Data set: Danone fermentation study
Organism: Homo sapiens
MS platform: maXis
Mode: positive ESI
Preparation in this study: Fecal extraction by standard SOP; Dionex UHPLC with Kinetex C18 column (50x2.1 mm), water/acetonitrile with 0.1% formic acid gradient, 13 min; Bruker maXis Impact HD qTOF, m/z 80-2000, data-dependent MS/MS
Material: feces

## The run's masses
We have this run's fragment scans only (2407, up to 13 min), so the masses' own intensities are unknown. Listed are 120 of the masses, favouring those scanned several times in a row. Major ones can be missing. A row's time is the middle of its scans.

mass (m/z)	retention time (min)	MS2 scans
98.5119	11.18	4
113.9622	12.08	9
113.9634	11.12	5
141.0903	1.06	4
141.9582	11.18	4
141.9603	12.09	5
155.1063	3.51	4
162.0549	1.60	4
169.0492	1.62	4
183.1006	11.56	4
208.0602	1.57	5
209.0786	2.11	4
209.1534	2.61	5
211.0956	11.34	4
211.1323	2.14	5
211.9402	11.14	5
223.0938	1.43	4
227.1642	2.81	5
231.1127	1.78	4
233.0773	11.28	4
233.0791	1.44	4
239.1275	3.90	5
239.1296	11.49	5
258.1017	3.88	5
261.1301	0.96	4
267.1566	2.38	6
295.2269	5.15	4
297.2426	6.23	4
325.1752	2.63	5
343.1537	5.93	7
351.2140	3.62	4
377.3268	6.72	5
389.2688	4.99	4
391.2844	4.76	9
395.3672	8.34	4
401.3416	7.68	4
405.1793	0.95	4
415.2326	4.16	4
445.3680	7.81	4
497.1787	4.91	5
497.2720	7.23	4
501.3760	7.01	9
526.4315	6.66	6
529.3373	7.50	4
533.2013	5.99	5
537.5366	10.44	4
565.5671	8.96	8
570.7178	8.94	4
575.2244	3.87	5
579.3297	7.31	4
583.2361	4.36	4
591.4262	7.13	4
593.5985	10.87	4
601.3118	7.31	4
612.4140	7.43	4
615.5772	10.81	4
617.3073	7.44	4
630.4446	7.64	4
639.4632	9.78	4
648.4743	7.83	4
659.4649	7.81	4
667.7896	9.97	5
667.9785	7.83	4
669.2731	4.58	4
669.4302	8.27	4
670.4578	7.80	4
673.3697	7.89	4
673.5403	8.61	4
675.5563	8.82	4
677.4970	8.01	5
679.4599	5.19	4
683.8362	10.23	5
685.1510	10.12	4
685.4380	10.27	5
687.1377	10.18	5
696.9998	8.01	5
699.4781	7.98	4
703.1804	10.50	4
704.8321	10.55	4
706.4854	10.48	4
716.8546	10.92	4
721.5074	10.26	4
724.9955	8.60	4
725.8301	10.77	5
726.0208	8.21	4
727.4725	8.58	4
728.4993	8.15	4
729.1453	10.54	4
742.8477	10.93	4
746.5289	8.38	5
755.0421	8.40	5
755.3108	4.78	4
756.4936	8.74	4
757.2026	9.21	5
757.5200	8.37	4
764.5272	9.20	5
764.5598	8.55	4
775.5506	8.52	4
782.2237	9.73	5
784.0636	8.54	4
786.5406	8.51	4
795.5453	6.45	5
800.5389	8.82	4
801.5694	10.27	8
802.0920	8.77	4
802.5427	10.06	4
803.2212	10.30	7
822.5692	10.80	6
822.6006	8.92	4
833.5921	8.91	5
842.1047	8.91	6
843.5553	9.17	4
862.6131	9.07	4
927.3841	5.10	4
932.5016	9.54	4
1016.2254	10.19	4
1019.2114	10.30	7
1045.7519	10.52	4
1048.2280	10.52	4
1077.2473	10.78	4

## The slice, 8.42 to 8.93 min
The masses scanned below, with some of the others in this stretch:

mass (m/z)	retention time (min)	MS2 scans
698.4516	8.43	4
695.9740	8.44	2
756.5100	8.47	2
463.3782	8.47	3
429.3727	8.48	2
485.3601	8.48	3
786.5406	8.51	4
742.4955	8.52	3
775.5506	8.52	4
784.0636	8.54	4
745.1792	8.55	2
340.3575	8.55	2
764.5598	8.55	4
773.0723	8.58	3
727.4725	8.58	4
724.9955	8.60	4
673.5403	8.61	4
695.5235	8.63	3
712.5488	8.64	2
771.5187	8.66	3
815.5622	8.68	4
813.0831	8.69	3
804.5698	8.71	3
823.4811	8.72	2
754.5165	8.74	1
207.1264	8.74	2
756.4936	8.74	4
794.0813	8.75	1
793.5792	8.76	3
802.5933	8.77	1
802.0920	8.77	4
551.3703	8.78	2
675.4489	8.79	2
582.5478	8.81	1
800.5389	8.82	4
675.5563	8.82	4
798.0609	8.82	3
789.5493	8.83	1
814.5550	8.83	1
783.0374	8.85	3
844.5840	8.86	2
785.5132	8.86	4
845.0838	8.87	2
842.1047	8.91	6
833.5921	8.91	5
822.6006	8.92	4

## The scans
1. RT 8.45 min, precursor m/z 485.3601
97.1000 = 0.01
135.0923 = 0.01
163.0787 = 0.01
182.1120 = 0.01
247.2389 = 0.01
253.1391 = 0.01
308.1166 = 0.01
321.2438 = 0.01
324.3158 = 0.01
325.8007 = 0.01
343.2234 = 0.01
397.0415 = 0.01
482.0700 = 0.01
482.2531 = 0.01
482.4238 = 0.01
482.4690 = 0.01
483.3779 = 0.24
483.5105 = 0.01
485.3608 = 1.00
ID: Best ion formula, uncertain: C29H50NaO4+. Another ion of the same compound would help confirm this.

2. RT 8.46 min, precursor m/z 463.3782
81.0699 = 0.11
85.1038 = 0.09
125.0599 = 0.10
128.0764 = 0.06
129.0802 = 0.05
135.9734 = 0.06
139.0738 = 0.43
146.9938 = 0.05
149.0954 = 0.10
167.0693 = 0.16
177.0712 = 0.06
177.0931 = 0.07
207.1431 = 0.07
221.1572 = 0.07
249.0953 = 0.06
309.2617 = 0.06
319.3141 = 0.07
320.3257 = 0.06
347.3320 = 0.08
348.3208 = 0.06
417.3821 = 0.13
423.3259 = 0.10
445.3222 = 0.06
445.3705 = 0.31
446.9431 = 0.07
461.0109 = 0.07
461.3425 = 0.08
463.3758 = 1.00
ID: Best ion formula, uncertain: C29H51O4+.

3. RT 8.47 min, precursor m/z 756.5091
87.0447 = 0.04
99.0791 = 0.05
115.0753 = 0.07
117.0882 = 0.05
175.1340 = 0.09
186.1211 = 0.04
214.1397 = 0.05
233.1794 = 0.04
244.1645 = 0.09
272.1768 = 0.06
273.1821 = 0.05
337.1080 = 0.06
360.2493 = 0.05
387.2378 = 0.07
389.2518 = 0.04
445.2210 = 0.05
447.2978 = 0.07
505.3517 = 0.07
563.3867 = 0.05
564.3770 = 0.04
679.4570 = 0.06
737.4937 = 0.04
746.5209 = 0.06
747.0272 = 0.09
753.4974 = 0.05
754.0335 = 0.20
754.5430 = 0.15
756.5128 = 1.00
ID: By mass alone: 115.0753 C6H11O2+, 87.0447 C4H7O2+. Formula: undetermined. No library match.

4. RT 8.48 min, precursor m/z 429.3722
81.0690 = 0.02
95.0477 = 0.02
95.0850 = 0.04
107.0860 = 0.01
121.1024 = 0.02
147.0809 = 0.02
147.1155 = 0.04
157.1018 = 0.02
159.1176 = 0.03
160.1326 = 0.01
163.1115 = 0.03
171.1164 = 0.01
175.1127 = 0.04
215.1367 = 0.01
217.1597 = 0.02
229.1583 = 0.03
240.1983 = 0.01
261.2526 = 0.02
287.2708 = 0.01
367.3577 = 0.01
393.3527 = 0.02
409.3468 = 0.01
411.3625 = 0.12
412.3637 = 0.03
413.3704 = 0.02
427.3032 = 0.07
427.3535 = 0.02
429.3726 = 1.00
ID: Ion formula C29H49O2+; adduct and structure open.

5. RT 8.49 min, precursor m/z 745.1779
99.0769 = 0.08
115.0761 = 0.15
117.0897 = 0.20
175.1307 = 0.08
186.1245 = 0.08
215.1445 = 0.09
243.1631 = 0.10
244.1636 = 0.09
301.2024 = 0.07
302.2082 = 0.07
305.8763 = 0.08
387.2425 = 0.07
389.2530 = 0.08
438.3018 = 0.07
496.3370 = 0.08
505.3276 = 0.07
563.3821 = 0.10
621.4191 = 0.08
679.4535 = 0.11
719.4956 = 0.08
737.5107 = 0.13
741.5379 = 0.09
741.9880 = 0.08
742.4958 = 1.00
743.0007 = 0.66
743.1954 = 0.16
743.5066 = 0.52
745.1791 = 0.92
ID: By mass alone: 115.0761 C6H11O2+. Formula: undetermined. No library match.

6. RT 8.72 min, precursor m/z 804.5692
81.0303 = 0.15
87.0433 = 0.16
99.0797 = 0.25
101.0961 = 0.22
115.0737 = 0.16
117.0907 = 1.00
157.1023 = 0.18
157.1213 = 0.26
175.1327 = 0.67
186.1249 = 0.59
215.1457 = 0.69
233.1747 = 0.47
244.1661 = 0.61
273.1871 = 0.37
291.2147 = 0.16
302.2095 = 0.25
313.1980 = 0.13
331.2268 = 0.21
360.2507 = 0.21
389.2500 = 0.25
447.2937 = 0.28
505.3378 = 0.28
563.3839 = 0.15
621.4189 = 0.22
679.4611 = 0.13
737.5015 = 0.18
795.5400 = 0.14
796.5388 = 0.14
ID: By mass alone: 101.0961 C6H13O+, 87.0433 C4H7O2+. Formula: undetermined. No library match.

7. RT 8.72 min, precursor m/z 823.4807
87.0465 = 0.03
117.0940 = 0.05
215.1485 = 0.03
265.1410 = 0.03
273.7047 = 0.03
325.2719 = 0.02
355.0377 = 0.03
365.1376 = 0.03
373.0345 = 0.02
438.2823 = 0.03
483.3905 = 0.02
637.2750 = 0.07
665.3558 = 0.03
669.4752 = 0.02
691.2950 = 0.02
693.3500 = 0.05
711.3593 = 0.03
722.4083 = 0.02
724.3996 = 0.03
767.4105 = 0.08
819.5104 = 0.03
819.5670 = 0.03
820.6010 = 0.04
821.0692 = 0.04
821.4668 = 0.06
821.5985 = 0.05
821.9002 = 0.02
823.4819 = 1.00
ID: Best ion formula, uncertain: C42H72NaO14+. This scan alone may not settle the call.

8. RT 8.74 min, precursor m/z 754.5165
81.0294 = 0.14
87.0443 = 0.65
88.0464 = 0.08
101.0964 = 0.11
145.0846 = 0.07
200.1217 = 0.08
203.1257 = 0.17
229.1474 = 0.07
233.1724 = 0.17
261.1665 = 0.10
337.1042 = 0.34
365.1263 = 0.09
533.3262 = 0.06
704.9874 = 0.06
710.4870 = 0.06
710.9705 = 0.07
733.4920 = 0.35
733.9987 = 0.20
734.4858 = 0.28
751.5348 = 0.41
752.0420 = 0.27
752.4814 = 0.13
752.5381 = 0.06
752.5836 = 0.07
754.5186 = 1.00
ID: By mass alone: 101.0964 C6H13O+, 87.0443 C4H7O2+. Formula: undetermined. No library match.

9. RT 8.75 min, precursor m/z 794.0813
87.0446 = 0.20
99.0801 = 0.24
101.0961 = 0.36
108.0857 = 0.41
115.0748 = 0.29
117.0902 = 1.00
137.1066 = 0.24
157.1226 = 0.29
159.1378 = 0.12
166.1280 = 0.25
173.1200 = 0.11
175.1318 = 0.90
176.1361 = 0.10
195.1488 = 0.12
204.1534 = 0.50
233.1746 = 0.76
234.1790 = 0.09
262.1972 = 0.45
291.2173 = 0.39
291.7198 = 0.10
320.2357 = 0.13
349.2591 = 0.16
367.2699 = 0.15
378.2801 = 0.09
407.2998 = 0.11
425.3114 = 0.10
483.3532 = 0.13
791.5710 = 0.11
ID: By mass alone: 157.1226 C9H17O2+, 137.1066 C8H13N2+, 101.0961 C6H13O+, 87.0446 C4H7O2+. Formula: undetermined. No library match.

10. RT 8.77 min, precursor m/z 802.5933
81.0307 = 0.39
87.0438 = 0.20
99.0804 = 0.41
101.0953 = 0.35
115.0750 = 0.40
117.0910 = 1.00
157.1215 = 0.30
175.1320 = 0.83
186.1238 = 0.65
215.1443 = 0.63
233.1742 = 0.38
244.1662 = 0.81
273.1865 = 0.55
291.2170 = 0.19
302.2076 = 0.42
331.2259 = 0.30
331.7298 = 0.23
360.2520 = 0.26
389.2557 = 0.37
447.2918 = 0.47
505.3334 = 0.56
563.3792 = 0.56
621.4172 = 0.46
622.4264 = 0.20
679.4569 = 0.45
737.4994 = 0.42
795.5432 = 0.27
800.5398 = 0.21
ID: By mass alone: 117.0910 C6H13O2+, 87.0438 C4H7O2+. Formula: undetermined. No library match.

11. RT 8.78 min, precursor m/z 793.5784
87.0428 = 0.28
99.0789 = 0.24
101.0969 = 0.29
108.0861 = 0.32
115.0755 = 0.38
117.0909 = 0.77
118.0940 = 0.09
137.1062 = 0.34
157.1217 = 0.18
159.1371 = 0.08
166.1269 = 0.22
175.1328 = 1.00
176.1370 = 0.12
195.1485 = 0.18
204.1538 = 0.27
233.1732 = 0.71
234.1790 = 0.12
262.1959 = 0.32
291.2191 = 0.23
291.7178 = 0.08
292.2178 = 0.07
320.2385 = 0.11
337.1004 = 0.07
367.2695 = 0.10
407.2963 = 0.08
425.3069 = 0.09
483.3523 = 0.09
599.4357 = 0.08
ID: By mass alone: 137.1062 C8H13N2+, 115.0755 C6H11O2+, 101.0969 C6H13O+. Formula: undetermined. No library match.

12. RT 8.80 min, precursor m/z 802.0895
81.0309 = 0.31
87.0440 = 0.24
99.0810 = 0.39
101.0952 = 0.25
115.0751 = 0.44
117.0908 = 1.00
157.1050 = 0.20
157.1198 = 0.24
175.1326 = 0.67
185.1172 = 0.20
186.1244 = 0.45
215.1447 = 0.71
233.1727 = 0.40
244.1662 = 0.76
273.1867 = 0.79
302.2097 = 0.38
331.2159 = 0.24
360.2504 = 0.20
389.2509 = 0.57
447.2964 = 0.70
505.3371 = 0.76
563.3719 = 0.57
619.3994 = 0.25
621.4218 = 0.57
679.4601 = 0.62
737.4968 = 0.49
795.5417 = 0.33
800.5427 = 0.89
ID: By mass alone: 99.0810 C6H11O+, 87.0440 C4H7O2+. Formula: undetermined. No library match.

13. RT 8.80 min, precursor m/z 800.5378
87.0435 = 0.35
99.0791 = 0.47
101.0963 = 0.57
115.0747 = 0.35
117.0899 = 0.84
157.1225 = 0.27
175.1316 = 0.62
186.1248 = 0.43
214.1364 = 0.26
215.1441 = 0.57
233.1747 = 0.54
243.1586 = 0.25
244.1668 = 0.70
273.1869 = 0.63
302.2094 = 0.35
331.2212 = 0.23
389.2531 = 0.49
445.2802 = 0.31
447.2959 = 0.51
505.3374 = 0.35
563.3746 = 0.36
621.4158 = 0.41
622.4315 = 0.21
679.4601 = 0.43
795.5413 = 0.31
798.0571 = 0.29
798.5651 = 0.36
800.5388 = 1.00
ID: Best ion formula, uncertain: C43H79NO10P+. This scan alone may not settle the call.
Peak assignments:
  m/z 87.0435 C4H7O2+
  m/z 101.0963 C6H13O+
  m/z 115.0747 C6H11O2+
  m/z 117.0899 C6H13O2+
  m/z 157.1225 C9H17O2+
  m/z 233.1747 C12H25O4+
  m/z 243.1586 C13H23O4+
  m/z 302.2094 C19H28NO2+
  m/z 389.2531 C20H37O7+
  m/z 563.3746 C32H54NO5P+•
  m/z 621.4158 C35H60NO6P+•
  m/z 679.4601 C38H66NO7P+•
  m/z 800.5388 precursor

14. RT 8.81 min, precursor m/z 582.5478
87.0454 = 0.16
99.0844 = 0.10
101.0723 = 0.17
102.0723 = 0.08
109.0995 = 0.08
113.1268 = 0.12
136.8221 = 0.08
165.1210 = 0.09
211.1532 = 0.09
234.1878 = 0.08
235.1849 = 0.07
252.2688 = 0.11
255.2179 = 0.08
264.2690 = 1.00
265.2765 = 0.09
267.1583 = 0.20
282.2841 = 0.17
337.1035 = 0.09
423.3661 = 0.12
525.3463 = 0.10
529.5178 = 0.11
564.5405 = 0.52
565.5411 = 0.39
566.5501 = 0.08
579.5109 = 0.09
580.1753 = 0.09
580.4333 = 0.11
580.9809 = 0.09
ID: A weak lead: Cer 36:1;O3, C36H71NO4, [M+H]+.

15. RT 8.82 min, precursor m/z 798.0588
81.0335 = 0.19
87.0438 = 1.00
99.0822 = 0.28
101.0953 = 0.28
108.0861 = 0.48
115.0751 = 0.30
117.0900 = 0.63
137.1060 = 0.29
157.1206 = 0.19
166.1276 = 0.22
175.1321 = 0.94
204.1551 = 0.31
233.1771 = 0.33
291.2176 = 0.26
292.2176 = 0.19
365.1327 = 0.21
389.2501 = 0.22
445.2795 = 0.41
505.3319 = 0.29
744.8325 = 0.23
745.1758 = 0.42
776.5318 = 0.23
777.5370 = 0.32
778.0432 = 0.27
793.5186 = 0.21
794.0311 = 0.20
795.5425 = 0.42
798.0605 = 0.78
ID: By mass alone: 87.0438 C4H7O2+, 81.0335 C5H5O+. Formula: undetermined. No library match.

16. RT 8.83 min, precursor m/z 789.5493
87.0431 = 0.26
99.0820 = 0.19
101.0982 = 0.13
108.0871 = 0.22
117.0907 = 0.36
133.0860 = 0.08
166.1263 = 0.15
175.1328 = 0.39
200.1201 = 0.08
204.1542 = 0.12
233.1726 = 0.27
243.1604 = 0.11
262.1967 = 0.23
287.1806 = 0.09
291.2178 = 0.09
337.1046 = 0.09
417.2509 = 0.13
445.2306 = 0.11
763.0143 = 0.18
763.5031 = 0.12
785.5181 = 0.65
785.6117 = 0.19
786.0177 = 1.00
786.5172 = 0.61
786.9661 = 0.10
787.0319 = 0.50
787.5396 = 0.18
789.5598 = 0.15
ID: By mass alone: 133.0860 C6H13O3+, 87.0431 C4H7O2+. Formula: undetermined. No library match.

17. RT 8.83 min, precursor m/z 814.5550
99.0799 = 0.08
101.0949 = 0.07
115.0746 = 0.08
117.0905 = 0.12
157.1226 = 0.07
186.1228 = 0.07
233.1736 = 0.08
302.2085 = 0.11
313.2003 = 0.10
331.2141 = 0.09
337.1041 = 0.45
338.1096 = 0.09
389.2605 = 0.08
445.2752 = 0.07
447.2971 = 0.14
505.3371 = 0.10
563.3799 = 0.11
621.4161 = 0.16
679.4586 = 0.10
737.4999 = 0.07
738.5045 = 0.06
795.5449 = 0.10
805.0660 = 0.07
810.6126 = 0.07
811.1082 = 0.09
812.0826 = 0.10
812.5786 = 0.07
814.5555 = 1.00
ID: Best ion formula, uncertain: C42H82NNaO10P+. This scan alone may not settle the call.

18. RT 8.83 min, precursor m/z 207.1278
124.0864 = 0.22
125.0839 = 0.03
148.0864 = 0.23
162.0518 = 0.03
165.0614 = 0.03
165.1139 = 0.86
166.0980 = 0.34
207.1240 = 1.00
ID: Formula: undetermined. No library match.

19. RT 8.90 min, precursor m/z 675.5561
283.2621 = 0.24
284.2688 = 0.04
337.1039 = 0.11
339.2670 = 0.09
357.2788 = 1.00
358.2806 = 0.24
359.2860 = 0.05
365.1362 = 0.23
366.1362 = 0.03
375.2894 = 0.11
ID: Best ion formula, uncertain: C42H75O6+.
Peak assignments:
  m/z 283.2621 C18H35O2+
  m/z 339.2670 C24H35O+
  m/z 357.2788 C24H37O2+
  m/z 375.2894 C24H39O3+
Ranked candidates for C42H74O6 [M+H]+:
  CCCCCCC(O)CCCCCCCCCCC(=O)OC1CCC2(C)C(CCC3C2CC(O)C2(C)C(C(C)CCC(=O)O)CCC32)C1 (in silico): 7%
  CCCCCCC(O)CCCCCCCCCCC(=O)OC1CCC2(C)C(C1)CC(O)C1C2CCC2(C)C(C(C)CCC(=O)O)CCC12 (in silico): 4%
  not listed: 89%

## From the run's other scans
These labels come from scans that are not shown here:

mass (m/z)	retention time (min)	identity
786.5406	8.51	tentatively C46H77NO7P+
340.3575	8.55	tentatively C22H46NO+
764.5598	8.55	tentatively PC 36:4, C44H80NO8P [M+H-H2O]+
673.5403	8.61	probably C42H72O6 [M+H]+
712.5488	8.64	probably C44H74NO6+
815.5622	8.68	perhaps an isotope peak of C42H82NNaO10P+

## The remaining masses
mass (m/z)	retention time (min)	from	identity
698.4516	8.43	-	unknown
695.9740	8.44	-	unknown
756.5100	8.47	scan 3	unknown
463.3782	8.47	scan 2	tentatively C29H51O4+
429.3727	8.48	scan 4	probably C29H49O2+
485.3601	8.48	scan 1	tentatively C29H50NaO4+
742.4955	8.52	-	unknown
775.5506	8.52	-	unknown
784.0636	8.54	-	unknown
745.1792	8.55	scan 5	unknown
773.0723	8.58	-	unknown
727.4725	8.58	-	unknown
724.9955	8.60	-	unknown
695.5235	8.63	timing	probably [M+Na]+ of the molecule that gives 673.5403 (C42H72O6)
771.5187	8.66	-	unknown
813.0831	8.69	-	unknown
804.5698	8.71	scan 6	unknown
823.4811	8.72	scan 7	tentatively C42H72NaO14+
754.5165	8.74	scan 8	unknown
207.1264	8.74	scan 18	unknown
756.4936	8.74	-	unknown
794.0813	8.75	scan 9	unknown
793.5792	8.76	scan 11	unknown
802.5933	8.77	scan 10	unknown
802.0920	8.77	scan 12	unknown
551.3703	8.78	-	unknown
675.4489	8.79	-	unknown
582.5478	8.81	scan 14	tentatively Cer 36:1;O3, C36H71NO4 [M+H]+
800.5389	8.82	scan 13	tentatively C43H79NO10P+
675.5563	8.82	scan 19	tentatively C42H75O6+
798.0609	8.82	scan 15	unknown
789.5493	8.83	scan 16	unknown
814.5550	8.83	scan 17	tentatively C42H82NNaO10P+
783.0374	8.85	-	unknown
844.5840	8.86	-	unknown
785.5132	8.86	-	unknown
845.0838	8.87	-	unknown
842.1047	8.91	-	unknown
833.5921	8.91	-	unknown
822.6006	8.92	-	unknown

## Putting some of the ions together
- At 8.61 min, 2 masses probably come from one molecule, C42H72O6: 673.5403 [M+H]+ and 695.5235 [M+Na]+.